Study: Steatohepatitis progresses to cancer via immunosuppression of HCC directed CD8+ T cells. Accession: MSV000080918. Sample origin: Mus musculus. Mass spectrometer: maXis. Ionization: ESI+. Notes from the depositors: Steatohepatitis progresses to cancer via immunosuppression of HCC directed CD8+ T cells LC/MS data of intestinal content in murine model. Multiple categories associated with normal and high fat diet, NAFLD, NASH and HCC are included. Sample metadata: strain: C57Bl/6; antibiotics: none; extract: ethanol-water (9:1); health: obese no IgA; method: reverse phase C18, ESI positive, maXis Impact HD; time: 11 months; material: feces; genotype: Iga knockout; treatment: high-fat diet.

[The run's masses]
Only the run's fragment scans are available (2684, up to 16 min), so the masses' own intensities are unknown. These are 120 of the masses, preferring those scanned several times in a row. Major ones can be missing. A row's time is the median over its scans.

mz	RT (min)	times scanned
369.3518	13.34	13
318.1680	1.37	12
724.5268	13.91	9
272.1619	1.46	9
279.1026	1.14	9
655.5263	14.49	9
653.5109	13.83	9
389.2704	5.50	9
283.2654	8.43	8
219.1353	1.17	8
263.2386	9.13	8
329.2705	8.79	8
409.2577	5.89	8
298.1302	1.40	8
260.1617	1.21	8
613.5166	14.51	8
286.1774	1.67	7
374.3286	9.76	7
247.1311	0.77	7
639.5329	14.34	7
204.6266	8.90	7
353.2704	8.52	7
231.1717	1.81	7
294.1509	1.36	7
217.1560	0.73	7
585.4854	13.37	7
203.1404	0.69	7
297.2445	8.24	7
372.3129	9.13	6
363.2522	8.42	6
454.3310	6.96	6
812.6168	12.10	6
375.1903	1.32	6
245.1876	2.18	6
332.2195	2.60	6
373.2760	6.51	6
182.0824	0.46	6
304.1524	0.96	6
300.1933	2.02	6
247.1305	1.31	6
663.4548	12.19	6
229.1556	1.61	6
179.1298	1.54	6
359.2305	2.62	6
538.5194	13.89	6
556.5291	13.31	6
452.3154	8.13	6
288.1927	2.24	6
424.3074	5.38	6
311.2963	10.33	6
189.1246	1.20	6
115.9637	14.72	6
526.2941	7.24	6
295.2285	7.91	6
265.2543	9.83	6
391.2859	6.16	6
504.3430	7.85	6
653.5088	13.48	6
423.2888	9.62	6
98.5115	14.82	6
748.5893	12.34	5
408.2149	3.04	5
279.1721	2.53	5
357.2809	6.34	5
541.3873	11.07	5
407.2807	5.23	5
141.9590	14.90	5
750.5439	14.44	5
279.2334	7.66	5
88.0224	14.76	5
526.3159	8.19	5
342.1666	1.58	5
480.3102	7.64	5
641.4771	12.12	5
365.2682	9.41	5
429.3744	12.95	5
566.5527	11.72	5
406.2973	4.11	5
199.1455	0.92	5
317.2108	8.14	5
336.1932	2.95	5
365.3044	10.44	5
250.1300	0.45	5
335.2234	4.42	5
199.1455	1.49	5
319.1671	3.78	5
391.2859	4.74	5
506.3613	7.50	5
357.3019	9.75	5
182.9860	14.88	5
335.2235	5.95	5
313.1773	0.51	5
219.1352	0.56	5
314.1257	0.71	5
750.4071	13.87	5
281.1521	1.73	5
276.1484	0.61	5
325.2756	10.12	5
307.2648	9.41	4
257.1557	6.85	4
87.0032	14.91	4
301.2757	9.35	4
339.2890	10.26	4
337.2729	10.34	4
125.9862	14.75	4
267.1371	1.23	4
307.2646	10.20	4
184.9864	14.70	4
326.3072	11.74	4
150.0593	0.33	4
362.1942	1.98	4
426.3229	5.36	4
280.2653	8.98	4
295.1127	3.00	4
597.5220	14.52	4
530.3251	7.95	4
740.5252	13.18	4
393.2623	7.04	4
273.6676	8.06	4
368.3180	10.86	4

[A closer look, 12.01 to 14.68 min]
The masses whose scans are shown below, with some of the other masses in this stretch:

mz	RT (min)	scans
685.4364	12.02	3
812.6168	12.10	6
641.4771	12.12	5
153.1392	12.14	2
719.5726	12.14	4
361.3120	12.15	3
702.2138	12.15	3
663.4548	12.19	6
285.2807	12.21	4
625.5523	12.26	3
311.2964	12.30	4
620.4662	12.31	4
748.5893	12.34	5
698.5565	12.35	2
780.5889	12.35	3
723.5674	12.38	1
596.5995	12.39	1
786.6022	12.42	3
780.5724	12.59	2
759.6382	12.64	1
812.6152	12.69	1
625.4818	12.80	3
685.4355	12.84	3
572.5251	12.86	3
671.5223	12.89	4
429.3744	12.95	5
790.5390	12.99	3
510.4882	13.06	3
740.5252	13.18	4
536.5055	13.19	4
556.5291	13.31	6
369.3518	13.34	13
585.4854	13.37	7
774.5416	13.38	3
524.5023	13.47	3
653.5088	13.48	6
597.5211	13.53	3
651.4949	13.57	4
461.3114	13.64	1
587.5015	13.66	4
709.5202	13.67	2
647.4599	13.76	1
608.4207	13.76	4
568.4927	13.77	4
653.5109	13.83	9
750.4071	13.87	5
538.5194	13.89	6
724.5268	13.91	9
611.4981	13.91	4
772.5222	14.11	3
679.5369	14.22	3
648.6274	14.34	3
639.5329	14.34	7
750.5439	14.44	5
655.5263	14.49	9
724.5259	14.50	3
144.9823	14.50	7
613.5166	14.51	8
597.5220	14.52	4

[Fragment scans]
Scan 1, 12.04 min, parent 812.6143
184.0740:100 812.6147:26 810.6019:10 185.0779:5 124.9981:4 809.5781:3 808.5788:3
C46H87NO8P+; most likely C46H86NO8P as [M+H]+. No structure assigned. Class: Glycerophospholipids.
Peaks: 184.0740: C5H15NO4P+; 812.6147: C46H87NO8P+ precursor

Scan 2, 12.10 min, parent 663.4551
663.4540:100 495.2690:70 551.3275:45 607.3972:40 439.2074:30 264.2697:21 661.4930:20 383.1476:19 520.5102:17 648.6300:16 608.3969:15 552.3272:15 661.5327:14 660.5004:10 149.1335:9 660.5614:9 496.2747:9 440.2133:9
Composition C42H64O4P+; not identified further.

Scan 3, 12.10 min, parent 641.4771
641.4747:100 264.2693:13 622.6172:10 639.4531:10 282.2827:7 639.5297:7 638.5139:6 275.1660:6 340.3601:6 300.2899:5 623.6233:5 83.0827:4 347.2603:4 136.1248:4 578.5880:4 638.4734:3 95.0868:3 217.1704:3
Tentative composition C40H65O6+. A better scan would help confirm this.

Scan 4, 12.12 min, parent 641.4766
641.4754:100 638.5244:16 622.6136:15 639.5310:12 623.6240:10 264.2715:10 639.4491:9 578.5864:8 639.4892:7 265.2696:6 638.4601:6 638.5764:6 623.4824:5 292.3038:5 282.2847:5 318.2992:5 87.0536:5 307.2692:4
Tentative composition C40H65O6+. A better scan would help confirm this.

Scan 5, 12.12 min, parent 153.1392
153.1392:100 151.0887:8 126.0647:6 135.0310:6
Tentative composition C9H17N2+.

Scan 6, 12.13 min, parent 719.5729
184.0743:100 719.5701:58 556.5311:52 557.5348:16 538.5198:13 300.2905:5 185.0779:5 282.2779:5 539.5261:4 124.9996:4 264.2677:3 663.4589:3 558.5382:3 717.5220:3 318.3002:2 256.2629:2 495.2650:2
Likely the lipid SM 34:1;O3 (C39H79N2O7P, [M+H]+).
Peaks: 184.0743: C5H15NO4P+; 282.2779: C18H36NO+; 300.2905: C18H38NO2+; 538.5198: C34H68NO3+; 556.5311: C34H70NO4+; 719.5701: C39H80N2O7P+ precursor

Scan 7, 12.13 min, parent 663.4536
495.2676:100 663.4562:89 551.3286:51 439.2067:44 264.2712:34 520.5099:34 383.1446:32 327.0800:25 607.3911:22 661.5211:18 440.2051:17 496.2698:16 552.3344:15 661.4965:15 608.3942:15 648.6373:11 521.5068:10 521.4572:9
[M+H]+ of C42H63O4P, probably Tris(2,4-di-tert-butylphenyl)phosphate, CC(C)(C)c1ccc(OP(=O)(Oc2ccc(C(C)(C)C)cc2C(C)(C)C)Oc2ccc(C(C)(C)C)cc2C(C)(C)C)c(C(C)(C)C)c1.

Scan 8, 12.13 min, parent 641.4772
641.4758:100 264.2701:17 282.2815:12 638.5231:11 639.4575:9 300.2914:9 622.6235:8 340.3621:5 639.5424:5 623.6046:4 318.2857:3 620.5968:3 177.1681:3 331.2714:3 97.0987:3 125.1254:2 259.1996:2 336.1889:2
Tentative composition C40H65O6+. A better scan would help confirm this.

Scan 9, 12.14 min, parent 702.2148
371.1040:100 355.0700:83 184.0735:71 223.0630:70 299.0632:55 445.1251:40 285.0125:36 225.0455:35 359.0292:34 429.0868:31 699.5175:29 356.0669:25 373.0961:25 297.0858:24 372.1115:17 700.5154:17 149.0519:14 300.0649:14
Reads as siloxane background ion. A better scan would help confirm this.

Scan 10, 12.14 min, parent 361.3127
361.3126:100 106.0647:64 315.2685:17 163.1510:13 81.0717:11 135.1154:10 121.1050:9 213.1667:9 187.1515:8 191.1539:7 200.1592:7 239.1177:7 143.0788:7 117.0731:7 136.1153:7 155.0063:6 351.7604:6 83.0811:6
Tentative composition C24H41O2+. A better scan would help confirm this.

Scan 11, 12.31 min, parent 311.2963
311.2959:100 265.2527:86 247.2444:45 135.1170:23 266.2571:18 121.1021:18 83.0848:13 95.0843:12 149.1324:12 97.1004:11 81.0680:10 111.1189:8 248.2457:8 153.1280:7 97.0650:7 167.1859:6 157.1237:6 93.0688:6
Composition C20H39O2+; not identified further. May be an in-source fragment.
Peaks: 83.0848: C6H11+; 97.0650: C6H9O+; 97.1004: C7H13+; 121.1021: C9H13+; 135.1170: C10H15+; 149.1324: C11H17+; 153.1280: C10H17O+; 265.2527: C18H33O+ (C2H6O lost); 311.2959: C20H39O2+ precursor

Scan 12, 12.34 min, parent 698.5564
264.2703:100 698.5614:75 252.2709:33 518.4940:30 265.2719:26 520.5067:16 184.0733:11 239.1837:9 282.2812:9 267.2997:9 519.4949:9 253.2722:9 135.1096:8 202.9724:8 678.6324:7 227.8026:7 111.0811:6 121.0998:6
HexCer 18:1;O2/16:1, C40H75NO8, [M+H]+; hexosylceramide by its class-specific fragments.
Peaks: 111.0811: C7H11O+; 518.4940: C34H64NO2+; 520.5067: C34H66NO2+; 698.5614: C40H76NO8+ precursor

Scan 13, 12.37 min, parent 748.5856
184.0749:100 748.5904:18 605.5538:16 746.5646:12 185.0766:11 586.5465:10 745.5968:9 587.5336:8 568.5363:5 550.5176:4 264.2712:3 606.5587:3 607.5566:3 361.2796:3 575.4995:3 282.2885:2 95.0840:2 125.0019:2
Level 3: PC 33:0 | C41H82NO8P | [M+H]+. Only the total of carbons and double bonds is known.
Peaks: 184.0749: C12H10NO+; 605.5538: C39H73O4+; 748.5904: C41H83NO8P+ precursor

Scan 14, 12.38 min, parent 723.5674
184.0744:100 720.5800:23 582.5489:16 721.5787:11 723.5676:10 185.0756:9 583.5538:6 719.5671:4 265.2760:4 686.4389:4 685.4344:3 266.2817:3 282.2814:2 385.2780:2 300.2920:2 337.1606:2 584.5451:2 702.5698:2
Tentative composition C38H80N2O8P+. Class: Glycerophospholipids.
Peaks: 184.0744: C5H15NO4P+; 723.5676: C38H80N2O8P+ precursor

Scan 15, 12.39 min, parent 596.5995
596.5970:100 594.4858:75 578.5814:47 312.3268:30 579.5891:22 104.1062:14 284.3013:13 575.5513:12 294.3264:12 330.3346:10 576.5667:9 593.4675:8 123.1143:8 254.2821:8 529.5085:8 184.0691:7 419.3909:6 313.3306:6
Tentative composition C38H78NO3+.

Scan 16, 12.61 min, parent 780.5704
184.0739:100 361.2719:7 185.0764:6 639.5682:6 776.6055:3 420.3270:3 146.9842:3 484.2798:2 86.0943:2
Composition C43H84KNO6P+; not identified further. Another ion of the same compound would help confirm this.
Peaks: 361.2719: C23H37O3+

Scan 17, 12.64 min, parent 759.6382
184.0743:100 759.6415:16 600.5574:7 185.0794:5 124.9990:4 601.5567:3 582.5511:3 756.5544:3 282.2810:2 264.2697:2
[M+H]+ of SM 38:1;O2, C43H87N2O6P (rule-based lipid annotation).
Peaks: 184.0743: C5H15NO4P+; 759.6415: C43H88N2O6P+ precursor

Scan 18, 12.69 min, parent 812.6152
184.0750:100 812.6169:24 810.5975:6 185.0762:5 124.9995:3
Lipid: PC 38:3 (C46H86NO8P, [M+H]+).
Peaks: 184.0750: C12H10NO+; 812.6169: C46H87NO8P+ precursor

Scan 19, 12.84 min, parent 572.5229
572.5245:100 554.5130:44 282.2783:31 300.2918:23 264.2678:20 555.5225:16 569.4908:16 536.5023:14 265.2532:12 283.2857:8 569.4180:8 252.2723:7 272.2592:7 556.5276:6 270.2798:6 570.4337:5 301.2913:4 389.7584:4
C34H70NO5+; most likely C34H69NO5 as [M+H]+. No structure assigned.
Peaks: 264.2678: C18H34N+; 265.2532: C18H33O+; 270.2798: C17H36NO+; 272.2592: C16H34NO2+; 282.2783: C18H36NO+; 536.5023: C34H66NO3+ (2 H2O lost); 554.5130: C34H68NO4+ (H2O lost); 572.5245: C34H70NO5+ precursor

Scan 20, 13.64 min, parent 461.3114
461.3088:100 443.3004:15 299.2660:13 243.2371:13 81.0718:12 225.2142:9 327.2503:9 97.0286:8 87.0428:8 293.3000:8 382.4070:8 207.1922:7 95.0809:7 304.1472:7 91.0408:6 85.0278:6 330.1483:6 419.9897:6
Tentative composition C24H45O8+. A better scan would help confirm this.

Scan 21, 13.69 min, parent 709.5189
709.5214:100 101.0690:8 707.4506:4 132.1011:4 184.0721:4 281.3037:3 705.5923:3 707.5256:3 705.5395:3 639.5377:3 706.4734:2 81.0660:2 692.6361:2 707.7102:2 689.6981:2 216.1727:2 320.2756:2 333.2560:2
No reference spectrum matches. Formula: undetermined.

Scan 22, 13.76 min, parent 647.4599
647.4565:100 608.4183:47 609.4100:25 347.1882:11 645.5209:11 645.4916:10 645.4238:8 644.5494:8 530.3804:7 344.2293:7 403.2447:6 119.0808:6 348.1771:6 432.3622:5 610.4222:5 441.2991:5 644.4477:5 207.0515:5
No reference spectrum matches. Formula: undetermined. Low-mass fragments fit 119.0808 C4H11N2O2+.

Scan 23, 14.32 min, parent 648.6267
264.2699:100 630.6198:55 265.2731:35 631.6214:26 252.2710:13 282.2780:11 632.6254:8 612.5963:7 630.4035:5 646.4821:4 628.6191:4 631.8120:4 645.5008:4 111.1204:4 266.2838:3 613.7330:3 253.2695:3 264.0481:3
Tentative composition C42H80NO3+. The selected precursor is its M+2 isotope peak.

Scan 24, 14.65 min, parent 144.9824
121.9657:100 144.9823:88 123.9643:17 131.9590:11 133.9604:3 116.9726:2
Reads as inorganic or metal-containing ion.

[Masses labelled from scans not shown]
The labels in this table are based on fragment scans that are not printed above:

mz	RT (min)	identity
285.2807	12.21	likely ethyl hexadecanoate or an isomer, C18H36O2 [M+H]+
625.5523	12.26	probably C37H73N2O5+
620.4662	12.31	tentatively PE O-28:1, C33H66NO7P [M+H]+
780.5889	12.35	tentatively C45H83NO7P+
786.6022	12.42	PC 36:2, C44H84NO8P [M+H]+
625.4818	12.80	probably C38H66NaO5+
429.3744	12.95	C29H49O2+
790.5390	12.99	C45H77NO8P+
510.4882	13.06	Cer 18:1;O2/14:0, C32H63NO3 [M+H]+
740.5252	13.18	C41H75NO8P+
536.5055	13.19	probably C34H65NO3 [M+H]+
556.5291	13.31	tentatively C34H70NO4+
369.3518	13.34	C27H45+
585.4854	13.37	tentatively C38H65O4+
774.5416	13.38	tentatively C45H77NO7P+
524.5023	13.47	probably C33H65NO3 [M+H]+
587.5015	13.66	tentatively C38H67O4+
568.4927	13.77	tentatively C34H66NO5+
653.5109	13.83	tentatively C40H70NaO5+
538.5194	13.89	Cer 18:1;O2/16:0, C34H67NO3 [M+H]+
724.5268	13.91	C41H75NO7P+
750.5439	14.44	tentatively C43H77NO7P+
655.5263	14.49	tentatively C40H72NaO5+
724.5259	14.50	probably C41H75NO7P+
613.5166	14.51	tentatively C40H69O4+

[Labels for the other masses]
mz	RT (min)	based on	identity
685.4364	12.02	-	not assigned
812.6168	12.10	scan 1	probably C46H86NO8P [M+H]+
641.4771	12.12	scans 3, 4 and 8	tentatively C40H65O6+
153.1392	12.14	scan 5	tentatively C9H17N2+
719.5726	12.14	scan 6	likely SM 34:1;O3, C39H79N2O7P [M+H]+
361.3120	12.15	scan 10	tentatively C24H41O2+
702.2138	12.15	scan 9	probably a siloxane background ion
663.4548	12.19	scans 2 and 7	likely Tris(2,4-di-tert-butylphenyl)phosphate, C42H63O4P [M+H]+, usually a lab contaminant
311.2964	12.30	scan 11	C20H39O2+
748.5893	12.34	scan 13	PC 33:0, C41H82NO8P [M+H]+
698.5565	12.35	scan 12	HexCer 18:1;O2/16:1, C40H75NO8 [M+H]+
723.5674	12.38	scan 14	tentatively C38H80N2O8P+
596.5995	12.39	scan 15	tentatively C38H78NO3+
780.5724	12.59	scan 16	probably C43H84KNO6P+
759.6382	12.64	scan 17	SM 38:1;O2, C43H87N2O6P [M+H]+
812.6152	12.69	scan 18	PC 38:3, C46H86NO8P [M+H]+
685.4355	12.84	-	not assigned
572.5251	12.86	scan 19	probably C34H69NO5 [M+H]+
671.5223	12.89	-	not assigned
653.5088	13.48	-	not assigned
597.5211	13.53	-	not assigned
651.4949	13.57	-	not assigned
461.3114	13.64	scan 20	tentatively C24H45O8+
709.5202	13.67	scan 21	not assigned
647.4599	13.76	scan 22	not assigned
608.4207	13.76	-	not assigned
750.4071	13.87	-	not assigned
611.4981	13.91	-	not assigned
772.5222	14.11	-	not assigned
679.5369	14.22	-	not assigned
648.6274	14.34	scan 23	perhaps an isotope peak of C42H80NO3+
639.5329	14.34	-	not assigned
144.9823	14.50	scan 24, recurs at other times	probably an inorganic or metal-containing ion (perhaps background, or a peak's tail)
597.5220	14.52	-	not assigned